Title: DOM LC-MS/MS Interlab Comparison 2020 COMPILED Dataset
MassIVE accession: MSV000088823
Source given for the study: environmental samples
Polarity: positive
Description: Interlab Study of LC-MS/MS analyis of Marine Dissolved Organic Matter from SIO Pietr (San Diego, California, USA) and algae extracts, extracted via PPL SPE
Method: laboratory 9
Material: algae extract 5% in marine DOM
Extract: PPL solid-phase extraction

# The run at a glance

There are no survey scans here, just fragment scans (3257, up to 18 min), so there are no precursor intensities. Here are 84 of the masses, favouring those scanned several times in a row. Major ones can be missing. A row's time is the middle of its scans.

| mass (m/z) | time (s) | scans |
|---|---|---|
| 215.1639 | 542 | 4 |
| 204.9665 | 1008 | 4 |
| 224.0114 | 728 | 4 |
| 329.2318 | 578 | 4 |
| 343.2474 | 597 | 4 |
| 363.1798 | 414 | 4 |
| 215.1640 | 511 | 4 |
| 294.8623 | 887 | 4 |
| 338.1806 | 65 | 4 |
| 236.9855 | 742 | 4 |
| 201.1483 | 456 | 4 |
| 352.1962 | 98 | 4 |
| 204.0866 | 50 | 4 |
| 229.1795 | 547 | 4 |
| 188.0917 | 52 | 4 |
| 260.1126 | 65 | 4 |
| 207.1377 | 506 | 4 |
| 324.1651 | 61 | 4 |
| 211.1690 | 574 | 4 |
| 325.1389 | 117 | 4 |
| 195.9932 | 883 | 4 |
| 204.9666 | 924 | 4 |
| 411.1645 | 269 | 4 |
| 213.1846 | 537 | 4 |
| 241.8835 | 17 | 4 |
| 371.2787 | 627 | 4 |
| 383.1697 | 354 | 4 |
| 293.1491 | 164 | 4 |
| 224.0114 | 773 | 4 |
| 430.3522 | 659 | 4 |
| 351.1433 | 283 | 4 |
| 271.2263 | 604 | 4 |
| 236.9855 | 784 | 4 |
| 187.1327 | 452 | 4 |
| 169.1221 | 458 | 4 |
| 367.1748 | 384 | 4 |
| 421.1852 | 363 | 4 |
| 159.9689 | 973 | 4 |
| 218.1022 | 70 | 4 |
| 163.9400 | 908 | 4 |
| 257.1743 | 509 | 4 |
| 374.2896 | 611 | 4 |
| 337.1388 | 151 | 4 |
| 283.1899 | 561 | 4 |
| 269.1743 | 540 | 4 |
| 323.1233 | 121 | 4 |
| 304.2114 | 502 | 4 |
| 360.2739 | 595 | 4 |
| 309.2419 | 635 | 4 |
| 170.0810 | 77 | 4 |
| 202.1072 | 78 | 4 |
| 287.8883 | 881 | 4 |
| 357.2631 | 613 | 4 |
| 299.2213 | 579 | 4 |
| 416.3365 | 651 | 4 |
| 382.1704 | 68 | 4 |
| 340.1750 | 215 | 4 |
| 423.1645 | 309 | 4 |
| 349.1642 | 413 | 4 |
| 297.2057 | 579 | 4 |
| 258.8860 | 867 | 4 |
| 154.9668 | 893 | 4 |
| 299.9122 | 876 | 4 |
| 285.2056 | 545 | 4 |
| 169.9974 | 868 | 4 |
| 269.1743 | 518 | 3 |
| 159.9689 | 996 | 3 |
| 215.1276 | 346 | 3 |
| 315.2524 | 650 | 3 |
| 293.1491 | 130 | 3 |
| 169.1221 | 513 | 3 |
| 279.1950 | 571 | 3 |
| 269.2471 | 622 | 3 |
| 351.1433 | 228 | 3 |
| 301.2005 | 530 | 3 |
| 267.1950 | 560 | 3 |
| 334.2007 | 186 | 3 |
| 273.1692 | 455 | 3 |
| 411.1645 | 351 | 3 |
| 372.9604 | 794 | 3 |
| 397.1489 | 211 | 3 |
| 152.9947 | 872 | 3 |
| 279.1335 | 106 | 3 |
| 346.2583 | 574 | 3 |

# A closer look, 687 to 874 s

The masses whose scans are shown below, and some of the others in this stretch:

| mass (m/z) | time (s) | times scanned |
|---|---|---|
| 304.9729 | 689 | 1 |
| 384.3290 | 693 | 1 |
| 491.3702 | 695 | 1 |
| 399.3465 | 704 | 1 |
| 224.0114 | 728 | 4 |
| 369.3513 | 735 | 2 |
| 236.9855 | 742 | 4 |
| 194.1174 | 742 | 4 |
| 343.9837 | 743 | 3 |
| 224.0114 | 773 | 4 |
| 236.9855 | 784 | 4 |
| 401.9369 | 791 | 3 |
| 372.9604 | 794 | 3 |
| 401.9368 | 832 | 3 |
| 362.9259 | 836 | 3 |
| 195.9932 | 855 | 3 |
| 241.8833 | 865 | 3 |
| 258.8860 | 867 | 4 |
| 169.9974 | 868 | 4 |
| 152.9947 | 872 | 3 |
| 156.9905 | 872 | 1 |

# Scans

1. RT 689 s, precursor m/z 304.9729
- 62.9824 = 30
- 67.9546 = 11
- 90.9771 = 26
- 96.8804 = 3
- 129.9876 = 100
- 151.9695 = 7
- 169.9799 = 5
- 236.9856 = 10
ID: Reads as inorganic or metal-containing ion. (p = 0.80)

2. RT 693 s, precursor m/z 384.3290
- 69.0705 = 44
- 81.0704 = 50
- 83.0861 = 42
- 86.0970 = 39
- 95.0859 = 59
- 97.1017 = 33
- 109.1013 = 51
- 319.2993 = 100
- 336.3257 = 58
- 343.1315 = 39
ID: C23H46NOS+; most likely C23H45NOS as [M+H]+. No structure assigned. A better scan would help confirm this. (p = 0.79).
Peak formulas, by exact mass: 319.2993 = C22H39O+ | 109.1013 = C8H13+ | 97.1017 = C7H13+ | 95.0859 = C7H11+ | 86.0970 = C5H12N+ | 83.0861 = C6H11+ | 81.0704 = C6H9+ | 69.0705 = C5H9+

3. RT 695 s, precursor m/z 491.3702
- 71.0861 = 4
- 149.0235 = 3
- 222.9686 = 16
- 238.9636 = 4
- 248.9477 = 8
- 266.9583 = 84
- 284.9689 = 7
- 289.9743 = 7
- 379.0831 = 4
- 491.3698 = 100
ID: Best ion formula, uncertain: C28H52NaO5+. Another ion of the same compound would help confirm this.

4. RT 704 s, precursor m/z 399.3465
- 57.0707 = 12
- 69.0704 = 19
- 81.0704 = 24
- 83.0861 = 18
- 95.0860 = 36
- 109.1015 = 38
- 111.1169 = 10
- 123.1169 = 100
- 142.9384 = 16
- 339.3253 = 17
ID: C24H47O4+; most likely C24H46O4 as [M+H]+. No structure assigned. (p = 0.92).
Peak formulas, by exact mass: 123.1169 = C9H15+ | 111.1169 = C8H15+ | 109.1015 = C8H13+ | 95.0860 = C7H11+ | 83.0861 = C6H11+ | 81.0704 = C6H9+ | 69.0704 = C5H9+ | 57.0707 = C4H9+

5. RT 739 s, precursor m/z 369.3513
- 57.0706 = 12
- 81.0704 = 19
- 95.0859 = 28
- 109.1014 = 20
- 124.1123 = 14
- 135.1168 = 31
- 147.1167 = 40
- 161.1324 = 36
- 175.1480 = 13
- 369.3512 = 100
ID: Composition C27H45+; not identified further. (p = 1.00). Likely class: Steroids and steroid derivatives.
Ranked candidates: 0.18 Cholestan-3-One, CC(C)CCCC(C)C1CCC2C3CCC4CC(=O)CCC4(C)C3CCC12C as [M+H-H2O]+ | 0.07 5-beta-cholestan-3-beta,6-beta-diol, CC(C)CCCC(C)C1CCC2C3CC(O)C4CC(O)CCC4(C)C3CCC12C as [M+H-2H2O]+ | 0.06 5beta-cholestane-3alpha,7alpha-diol, CC(C)CCCC(C)C1CCC2C3C(O)CC4CC(O)CCC4(C)C3CCC12C as [M+H-2H2O]+ | 0.06 5alpha-Hydroxycholesterol, CC(C)CCCC(C)C1CCC2C3CCC4(O)CC(O)CCC4(C)C3CCC12C as [M+H-2H2O]+ | 0.05 CC(C)CCCC(C)C1CCC2C3CCC4CC(O)CC(O)C4(C)C3CCC12C as [M+H-2H2O]+ | 0.58 none of these
Peak formulas, by exact mass: 369.3512 = precursor | 175.1480 = C13H19+ (loss of C14H26) | 161.1324 = C12H17+ | 147.1167 = C11H15+ | 135.1168 = C10H15+ | 109.1014 = C8H13+ | 95.0859 = C7H11+ | 81.0704 = C6H9+ | 57.0706 = C4H9+

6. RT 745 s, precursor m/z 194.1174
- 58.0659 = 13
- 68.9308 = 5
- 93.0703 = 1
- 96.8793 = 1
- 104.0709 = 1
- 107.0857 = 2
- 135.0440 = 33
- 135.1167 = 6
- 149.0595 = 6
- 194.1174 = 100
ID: Composition C11H16NO2+; not identified further. (p = 1.00).
Peak formulas, by exact mass: 194.1174 = precursor | 149.0595 = C9H9O2+ (loss of C2H7N) | 135.1167 = C10H15+ (loss of CHNO2) | 135.0440 = C8H7O2+ (loss of C3H9N) | 107.0857 = C8H11+ (loss of C3H5NO2) | 58.0659 = C3H8N+ (loss of C8H8O2)

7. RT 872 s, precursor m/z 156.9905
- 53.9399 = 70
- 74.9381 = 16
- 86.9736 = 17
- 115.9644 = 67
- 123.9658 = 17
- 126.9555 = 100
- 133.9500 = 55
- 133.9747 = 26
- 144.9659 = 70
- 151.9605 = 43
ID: Reads as inorganic or metal-containing ion. (p = 0.80)

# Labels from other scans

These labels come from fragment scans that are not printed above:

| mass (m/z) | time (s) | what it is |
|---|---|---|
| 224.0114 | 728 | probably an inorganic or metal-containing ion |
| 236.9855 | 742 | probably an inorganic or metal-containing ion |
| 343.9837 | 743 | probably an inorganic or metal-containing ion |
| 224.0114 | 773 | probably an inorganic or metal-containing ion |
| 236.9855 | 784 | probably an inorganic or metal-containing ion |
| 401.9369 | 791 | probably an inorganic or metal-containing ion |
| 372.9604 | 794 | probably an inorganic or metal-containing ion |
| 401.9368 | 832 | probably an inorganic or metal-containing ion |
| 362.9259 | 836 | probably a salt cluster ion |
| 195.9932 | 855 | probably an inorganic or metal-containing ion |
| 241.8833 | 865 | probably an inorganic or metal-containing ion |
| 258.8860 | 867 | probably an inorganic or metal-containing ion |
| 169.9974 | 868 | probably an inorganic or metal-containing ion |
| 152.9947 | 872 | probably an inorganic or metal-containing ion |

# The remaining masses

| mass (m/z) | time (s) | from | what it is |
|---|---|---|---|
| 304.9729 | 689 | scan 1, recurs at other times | probably an inorganic or metal-containing ion (perhaps background, or a peak's tail) |
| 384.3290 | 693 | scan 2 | probably C23H45NOS [M+H]+ |
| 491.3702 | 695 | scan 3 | tentatively C28H52NaO5+ |
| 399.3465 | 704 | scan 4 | probably C24H46O4 [M+H]+ |
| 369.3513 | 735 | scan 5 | C27H45+ |
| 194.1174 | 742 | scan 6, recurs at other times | C11H16NO2+ (perhaps background, or a peak's tail) |
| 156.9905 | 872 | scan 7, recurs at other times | probably an inorganic or metal-containing ion (perhaps background, or a peak's tail) |